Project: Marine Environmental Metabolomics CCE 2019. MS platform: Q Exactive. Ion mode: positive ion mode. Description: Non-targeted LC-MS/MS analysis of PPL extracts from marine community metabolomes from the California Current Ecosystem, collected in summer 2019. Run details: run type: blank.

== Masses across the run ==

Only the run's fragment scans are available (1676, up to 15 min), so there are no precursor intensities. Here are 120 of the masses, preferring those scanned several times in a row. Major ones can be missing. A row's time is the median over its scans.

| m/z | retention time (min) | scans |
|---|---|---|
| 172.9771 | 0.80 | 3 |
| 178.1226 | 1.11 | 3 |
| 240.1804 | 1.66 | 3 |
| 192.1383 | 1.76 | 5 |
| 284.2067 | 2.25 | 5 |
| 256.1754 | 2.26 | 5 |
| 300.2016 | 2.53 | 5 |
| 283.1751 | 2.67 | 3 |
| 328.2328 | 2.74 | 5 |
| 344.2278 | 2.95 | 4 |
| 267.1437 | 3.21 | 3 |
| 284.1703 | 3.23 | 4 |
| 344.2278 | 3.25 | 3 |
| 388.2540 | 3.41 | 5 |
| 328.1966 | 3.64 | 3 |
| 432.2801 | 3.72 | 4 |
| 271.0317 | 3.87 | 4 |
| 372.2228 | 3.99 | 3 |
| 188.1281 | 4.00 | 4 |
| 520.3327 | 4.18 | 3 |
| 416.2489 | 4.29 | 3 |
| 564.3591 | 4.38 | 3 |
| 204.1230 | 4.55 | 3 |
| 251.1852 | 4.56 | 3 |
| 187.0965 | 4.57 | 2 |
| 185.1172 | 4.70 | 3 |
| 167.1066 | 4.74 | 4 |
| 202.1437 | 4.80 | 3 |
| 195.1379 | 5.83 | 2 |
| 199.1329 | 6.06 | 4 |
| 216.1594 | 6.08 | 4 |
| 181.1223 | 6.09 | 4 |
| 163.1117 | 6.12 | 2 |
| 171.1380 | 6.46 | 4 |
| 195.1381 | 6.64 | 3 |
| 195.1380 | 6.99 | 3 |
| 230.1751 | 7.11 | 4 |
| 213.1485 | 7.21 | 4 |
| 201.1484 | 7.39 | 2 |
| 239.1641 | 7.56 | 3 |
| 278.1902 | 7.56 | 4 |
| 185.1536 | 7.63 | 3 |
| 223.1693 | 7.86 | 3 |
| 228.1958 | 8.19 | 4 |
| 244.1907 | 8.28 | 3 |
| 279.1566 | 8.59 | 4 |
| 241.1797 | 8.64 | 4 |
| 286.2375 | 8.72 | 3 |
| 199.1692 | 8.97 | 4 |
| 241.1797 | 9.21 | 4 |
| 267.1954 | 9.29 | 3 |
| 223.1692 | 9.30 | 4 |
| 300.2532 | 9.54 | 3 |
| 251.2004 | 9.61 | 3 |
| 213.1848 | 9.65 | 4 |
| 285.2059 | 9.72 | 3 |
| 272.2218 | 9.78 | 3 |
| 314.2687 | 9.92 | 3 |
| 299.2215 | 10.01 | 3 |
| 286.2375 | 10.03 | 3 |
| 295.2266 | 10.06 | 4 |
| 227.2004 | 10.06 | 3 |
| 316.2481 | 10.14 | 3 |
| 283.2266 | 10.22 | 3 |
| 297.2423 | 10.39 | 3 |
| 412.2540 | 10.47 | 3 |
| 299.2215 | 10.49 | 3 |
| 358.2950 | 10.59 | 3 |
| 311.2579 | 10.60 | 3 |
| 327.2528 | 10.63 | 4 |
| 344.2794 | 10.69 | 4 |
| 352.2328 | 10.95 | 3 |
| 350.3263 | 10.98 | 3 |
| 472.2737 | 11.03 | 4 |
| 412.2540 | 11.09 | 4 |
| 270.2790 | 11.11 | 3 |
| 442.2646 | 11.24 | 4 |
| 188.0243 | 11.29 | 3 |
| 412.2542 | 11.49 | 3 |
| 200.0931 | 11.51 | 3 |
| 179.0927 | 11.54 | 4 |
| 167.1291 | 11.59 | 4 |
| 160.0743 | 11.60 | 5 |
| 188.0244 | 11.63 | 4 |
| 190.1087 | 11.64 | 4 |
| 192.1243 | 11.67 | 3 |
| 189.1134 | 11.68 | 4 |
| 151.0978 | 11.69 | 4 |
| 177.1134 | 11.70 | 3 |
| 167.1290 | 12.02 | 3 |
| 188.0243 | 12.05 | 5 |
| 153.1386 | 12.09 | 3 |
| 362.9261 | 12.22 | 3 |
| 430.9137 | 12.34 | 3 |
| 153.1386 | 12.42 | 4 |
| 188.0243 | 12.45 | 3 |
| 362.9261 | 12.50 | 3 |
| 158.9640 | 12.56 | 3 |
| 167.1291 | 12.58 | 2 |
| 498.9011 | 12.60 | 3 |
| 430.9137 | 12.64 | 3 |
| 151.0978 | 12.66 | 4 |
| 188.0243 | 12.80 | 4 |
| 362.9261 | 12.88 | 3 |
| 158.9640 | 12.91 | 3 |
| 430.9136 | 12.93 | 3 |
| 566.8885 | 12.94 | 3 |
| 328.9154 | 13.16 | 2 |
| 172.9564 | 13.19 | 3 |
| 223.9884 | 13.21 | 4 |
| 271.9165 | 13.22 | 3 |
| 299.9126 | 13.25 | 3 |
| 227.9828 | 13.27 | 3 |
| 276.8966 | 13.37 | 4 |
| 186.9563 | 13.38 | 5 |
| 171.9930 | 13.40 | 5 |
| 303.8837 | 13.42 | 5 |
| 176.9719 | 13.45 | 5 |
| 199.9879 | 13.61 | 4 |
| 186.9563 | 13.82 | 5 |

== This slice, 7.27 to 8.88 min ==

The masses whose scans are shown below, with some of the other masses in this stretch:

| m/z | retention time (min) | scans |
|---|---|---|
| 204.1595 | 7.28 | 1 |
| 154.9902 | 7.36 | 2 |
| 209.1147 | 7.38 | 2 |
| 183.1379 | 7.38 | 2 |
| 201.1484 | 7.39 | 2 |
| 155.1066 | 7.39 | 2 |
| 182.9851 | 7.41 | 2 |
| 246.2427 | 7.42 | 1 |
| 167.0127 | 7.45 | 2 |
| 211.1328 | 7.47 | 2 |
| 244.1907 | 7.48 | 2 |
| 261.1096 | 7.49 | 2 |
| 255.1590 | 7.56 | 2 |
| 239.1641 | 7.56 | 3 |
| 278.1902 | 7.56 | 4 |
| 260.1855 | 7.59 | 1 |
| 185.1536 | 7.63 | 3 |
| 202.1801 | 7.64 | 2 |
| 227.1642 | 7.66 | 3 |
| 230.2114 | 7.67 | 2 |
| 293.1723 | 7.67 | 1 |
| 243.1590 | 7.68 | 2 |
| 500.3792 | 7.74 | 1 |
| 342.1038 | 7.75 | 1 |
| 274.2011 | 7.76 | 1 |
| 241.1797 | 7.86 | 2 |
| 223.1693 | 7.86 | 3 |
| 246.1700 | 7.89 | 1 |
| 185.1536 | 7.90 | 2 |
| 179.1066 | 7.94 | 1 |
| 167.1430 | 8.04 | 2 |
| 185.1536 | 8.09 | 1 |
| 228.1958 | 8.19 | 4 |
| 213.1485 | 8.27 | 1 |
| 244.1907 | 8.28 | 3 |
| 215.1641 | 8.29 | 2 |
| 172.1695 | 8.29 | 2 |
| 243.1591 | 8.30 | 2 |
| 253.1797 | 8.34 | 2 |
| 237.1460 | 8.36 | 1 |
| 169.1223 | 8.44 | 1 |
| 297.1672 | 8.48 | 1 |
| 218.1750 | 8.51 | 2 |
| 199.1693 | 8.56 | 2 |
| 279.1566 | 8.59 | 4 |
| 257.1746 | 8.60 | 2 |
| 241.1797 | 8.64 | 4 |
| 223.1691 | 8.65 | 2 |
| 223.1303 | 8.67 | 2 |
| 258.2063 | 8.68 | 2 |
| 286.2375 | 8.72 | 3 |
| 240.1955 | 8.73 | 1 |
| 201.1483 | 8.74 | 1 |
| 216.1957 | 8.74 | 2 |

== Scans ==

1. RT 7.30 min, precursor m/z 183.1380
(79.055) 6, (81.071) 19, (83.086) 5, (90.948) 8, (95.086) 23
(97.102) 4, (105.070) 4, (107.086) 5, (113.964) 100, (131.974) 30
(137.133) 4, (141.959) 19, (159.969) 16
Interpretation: Ion C11H19O2+, likely [M+H]+ of C11H18O2; structure open. Some main peaks are unassigned, so the spectrum may be mixed.

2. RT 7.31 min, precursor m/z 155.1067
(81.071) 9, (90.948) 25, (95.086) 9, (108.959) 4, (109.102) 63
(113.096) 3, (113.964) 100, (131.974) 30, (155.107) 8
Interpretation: Mass differences fit CH2O2 to 109.102. Ion C9H15O2+, likely [M+H]+ of C9H14O2; structure open. Some main peaks are unassigned, so the spectrum may be mixed.

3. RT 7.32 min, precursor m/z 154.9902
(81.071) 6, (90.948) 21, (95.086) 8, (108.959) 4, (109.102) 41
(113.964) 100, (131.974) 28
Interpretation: Reads as iron adduct ion (FeC4H7N2O+). Estimated probability 0.92.

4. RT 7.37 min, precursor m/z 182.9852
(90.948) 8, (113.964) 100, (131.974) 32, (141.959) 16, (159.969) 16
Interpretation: Reads as inorganic or metal-containing ion. Estimated probability 0.80.

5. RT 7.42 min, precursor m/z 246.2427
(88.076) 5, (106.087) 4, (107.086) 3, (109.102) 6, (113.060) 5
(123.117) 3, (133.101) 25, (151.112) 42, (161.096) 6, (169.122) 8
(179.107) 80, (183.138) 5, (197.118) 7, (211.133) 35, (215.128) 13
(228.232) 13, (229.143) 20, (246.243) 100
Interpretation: Mass differences fit H2O to 228.232. Fragments: 228.232 C14H30NO+, 123.117 C9H15+, 109.102 C8H13+, 107.086 C8H11+. Ion C14H32NO2+, likely [M+NH4]+ of C14H28O2; structure open. Some main peaks are unassigned, so the spectrum may be mixed.

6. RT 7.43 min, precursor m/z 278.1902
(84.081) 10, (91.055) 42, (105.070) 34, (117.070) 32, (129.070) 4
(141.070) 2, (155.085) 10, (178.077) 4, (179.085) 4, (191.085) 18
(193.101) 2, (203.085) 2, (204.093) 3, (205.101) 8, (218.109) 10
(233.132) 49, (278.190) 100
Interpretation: Mass differences fit C2H7N to 233.132. Composition C20H24N+; not identified further. Estimated probability 1.00.

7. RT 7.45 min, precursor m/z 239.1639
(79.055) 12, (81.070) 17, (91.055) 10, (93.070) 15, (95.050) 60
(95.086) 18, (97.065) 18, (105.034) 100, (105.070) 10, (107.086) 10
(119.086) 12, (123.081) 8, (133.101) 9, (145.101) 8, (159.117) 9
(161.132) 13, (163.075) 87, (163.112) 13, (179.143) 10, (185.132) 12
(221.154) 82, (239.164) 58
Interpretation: Mass differences fit H2O to 221.154, 3 H2O to 185.132, C2H4O2 to 179.143. Fragments: 221.154 C14H21O2+, 105.034 C7H5O+, 97.065 C6H9O+, 95.050 C6H7O+. Ion C14H23O3+, likely [M+H]+ of C14H22O3; structure open. Estimated probability 0.82.

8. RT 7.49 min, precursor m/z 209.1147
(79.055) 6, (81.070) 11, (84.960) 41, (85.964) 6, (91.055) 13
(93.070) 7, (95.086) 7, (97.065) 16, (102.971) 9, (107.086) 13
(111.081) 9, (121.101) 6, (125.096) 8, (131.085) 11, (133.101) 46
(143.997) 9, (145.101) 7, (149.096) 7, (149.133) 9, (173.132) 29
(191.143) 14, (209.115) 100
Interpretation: Best ion formula, uncertain: C10H18NaO3+. Estimated probability 0.88.
Ranked candidates for C10H18O3 [M+Na]+:
- 4% 10-oxocapric acid, O=CCCCCCCCCC(=O)O
- 4% Epomediol, CC1(C)OC2(C)C(O)CC1CC2O
- 3% 9-oxo capric acid, CC(=O)CCCCCCCC(=O)O
- 89% other

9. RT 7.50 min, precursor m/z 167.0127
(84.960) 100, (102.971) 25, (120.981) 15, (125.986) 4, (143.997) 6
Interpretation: Reads as inorganic or metal-containing ion. Estimated probability 0.80.

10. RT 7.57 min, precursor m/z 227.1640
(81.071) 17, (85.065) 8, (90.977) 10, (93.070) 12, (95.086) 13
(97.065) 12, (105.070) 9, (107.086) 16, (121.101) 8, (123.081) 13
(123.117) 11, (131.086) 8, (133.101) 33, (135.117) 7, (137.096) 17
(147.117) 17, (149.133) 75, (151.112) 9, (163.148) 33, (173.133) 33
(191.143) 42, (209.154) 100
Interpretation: Mass differences fit H2O to 209.154, 2 H2O to 191.143, 3 H2O to 173.133, CH2O2 + H2O to 163.148. Fragment formulas: 209.154 C13H21O2+, 191.143 C13H19O+, 163.148 C12H19+, 149.133 C11H17+. Ion C13H23O3+, likely [M+H]+ of C13H22O3; structure open. Estimated probability 0.87.
Ranked candidates for C13H22O3 [M+H]+:
- 10% tridecane-2,7,12-trione, CC(=O)CCCCC(=O)CCCCC(C)=O
- 90% other

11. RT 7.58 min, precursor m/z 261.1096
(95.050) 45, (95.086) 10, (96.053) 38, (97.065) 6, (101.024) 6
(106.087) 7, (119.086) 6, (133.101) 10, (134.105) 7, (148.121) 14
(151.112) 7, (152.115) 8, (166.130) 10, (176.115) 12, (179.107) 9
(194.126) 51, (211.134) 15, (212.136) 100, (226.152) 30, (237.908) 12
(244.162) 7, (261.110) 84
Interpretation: Best ion formula, uncertain: C13H18NaO4+. A better scan would help confirm this. Some main peaks are unassigned, so the spectrum may be mixed.

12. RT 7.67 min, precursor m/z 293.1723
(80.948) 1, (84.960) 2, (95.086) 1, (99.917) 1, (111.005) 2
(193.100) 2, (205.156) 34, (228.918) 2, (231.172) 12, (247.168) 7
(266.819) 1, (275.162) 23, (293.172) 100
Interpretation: Mass differences fit H2O to 275.162, CH2O2 to 247.168. Peaks explained: 275.162 C15H24NaO3+, 247.168 C14H24NaO2+, 231.172 C14H24NaO+, 205.156 C12H22NaO+, 111.005 C3H4NaO3+. Ion C15H26NaO4+, likely [M+Na]+ of C15H26O4; structure open. Estimated probability 0.84.

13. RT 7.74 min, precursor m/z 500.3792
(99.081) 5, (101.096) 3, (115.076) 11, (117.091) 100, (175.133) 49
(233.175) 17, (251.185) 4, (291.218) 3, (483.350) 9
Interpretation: Likely PPG (8), CC(O)COC(C)COC(C)COC(C)COC(C)COC(C)COC(C)COC(C)CO (C24H50O9, [M+NH4]+). Estimated probability 0.77.
Ranked candidates for C24H50O9 [M+NH4]+:
- 77% PPG (8), CC(O)COC(C)COC(C)COC(C)COC(C)COC(C)COC(C)COC(C)CO
- 5% OCCCOCCCOCCCOCCCOCCCOCCCOCCCOCCCO
- 4% CC(O)COC(C)COC(C)COC(C)COCC(C)OCC(C)OCC(C)OCC(C)O
- 14% other

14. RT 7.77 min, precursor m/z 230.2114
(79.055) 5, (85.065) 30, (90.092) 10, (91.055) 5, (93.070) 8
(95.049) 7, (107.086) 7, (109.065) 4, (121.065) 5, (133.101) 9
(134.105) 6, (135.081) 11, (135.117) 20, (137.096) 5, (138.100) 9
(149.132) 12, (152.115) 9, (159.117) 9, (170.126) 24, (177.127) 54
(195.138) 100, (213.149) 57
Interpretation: Assigned ions: 135.117 C10H15+, 85.065 C5H9O+. Ion C13H28NO2+, likely [M+NH4]+ of C13H24O2; structure open. Some main peaks are unassigned, so the spectrum may be mixed.

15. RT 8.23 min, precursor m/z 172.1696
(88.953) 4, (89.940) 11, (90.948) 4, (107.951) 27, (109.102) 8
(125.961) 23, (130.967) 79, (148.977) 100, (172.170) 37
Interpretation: Best ion formula, uncertain: C10H22NO+. Some main peaks are unassigned, so the spectrum may be mixed.

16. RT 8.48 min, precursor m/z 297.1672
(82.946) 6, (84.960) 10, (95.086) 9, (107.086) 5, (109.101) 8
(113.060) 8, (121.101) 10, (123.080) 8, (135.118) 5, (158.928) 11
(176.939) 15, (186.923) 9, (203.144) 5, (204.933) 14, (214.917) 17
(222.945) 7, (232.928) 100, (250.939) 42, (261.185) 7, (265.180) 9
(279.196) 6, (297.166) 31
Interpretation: Reads as inorganic or metal-containing ion. Estimated probability 0.80.

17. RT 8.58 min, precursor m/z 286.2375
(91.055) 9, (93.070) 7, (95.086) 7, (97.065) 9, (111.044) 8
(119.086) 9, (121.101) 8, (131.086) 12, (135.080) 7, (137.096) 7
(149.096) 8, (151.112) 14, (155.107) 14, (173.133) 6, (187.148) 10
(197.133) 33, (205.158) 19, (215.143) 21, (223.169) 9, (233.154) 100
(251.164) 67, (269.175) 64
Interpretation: Composition C16H32NO3+; not identified further. A better scan would help confirm this. Some main peaks are unassigned, so the spectrum may be mixed.

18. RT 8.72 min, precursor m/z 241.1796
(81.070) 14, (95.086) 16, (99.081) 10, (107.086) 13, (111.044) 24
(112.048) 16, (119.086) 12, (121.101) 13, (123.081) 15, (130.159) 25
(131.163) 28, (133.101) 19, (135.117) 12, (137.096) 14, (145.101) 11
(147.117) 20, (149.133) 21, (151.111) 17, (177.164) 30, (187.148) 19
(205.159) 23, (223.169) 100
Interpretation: Ion C14H25O3+, likely [M+H]+ of C14H24O3; structure open. Estimated probability 0.92.

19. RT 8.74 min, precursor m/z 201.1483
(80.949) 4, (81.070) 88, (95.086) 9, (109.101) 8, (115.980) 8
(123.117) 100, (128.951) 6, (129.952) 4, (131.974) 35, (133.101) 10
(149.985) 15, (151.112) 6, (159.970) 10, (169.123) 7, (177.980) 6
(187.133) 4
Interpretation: Ion C11H21O3+, likely [M+H]+ of C11H20O3; structure open. Estimated probability 0.91.

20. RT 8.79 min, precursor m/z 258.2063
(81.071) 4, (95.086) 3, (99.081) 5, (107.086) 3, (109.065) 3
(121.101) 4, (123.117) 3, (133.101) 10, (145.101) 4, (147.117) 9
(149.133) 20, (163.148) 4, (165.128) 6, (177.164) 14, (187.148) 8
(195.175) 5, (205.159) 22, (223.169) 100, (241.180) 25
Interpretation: Ion C14H28NO3+, likely [M+NH4]+ of C14H24O3; structure open. Estimated probability 0.98.

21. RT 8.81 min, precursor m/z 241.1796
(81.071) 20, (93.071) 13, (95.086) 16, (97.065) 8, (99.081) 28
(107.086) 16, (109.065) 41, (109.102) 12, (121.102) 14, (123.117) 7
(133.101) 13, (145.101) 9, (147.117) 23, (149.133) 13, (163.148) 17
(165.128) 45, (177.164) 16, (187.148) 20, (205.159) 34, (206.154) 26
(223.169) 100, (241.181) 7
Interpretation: Fragment formulas: 223.169 C14H23O2+, 205.159 C14H21O+, 165.128 C11H17O+, 109.065 C7H9O+. Composition C14H25O3+; not identified further. Estimated probability 1.00.

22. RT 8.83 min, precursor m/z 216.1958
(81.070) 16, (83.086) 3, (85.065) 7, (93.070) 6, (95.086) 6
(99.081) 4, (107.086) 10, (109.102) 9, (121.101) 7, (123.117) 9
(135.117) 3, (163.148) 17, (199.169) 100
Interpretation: Peaks explained: 199.169 C12H23O2+, 163.148 C12H19+, 123.117 C9H15+, 109.102 C8H13+, 107.086 C8H11+, 81.070 C6H9+. Ion C12H26NO2+, likely [M+NH4]+ of C12H22O2; structure open. Estimated probability 0.95.

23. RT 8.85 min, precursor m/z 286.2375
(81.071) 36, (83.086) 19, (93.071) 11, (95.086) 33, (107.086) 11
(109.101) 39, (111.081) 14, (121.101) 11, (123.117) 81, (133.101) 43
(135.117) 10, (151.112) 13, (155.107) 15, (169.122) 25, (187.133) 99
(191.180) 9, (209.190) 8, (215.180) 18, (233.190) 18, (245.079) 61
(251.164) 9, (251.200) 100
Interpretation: Assigned product ions: 251.200 C16H27O2+, 187.133 C10H19O3+, 123.117 C9H15+. Ion C16H32NO3+, likely [M+NH4]+ of C16H28O3; structure open. Estimated probability 0.93.

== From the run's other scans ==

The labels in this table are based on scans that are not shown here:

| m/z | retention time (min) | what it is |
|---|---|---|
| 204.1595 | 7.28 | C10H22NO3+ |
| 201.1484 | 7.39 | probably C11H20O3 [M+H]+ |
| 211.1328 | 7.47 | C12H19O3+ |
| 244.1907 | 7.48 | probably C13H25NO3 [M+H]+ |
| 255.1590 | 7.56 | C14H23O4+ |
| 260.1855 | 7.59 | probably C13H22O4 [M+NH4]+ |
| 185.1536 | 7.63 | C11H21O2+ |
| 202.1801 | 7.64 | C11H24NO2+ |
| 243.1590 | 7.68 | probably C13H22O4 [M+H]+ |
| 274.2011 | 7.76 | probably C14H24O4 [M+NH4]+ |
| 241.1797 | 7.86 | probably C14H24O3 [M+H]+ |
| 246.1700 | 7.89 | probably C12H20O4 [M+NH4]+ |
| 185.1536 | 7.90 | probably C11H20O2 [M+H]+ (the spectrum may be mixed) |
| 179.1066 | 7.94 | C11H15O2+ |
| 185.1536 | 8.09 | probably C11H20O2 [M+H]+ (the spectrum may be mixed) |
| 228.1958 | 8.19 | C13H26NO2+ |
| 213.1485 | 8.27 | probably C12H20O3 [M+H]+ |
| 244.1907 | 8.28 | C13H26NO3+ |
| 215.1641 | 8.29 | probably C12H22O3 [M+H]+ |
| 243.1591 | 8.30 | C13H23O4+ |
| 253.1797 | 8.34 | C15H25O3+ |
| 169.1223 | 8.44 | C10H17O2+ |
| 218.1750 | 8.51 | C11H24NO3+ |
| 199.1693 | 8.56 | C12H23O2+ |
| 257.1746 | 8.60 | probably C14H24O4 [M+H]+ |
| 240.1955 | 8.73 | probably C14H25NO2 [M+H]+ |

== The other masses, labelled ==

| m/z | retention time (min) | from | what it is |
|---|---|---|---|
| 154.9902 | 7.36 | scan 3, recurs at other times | probably an iron adduct ion (perhaps background, or a peak's tail) |
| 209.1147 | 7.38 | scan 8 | tentatively C10H18NaO3+ |
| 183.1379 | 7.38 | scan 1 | probably C11H18O2 [M+H]+ (the spectrum may be mixed) |
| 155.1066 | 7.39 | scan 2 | probably C9H14O2 [M+H]+ (the spectrum may be mixed) |
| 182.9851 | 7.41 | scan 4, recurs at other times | probably an inorganic or metal-containing ion (perhaps background, or a peak's tail) |
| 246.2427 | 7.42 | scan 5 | probably C14H28O2 [M+NH4]+ (the spectrum may be mixed) |
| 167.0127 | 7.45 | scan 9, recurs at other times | probably an inorganic or metal-containing ion (perhaps background, or a peak's tail) |
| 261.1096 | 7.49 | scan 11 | tentatively C13H18NaO4+ (the spectrum may be mixed) |
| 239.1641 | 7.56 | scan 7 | probably C14H22O3 [M+H]+ |
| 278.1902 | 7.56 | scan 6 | C20H24N+ |
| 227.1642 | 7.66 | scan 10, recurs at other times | probably C13H22O3 [M+H]+ (perhaps background, or a peak's tail) |
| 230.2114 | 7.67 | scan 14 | probably C13H24O2 [M+NH4]+ (the spectrum may be mixed) |
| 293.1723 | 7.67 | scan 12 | probably C15H26O4 [M+Na]+ |
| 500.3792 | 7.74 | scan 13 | likely PPG (8), C24H50O9 [M+NH4]+, usually a lab contaminant |
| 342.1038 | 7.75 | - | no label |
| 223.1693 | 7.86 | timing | probably [M+H-H2O]+ of the molecule that gives 241.1797 (C14H24O3) |
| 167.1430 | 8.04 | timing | probably [M+H-H2O]+ of the molecule that gives 185.1536 (C11H20O2) |
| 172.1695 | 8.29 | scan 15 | tentatively C10H22NO+ (the spectrum may be mixed) |
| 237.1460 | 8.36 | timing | probably [M+Na]+ of the molecule that gives 215.1641 (C12H22O3) |
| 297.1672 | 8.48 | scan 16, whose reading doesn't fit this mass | no label |
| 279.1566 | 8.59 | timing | probably [M+Na]+ of the molecule that gives 257.1746 (C14H24O4) |
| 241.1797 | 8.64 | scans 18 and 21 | probably C14H24O3 [M+H]+ |
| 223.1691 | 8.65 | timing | probably [M+H-H2O]+ of the molecule that gives 241.1797 (C14H24O3) |
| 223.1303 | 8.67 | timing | probably [M+Na]+ of the molecule that gives 201.1483 (C11H20O3) |
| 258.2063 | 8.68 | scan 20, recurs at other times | probably C14H24O3 [M+NH4]+ (perhaps background, or a peak's tail) |
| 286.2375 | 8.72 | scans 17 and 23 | probably C16H28O3 [M+NH4]+ |
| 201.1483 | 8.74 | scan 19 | probably C11H20O3 [M+H]+ |
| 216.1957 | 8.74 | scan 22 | probably C12H22O2 [M+NH4]+ |

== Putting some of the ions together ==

- At 7.86 min, 2 masses probably come from one molecule, C14H24O3: 241.1797 [M+H]+ and 223.1693 [M+H-H2O]+.
- At 8.09 min, 2 masses probably come from one molecule, C11H20O2: 185.1536 [M+H]+ and 167.1430 [M+H-H2O]+.
- At 8.29 min, 2 masses probably come from one molecule, C12H22O3: 215.1641 [M+H]+ and 237.1460 [M+Na]+.
- At 8.60 min, 2 masses probably come from one molecule, C14H24O4: 257.1746 [M+H]+ and 279.1566 [M+Na]+.
- At 8.64 min, 2 masses probably come from one molecule, C14H24O3: 241.1797 [M+H]+ and 223.1691 [M+H-H2O]+.
- At 8.74 min, 2 masses probably come from one molecule, C11H20O3: 201.1483 [M+H]+ and 223.1303 [M+Na]+.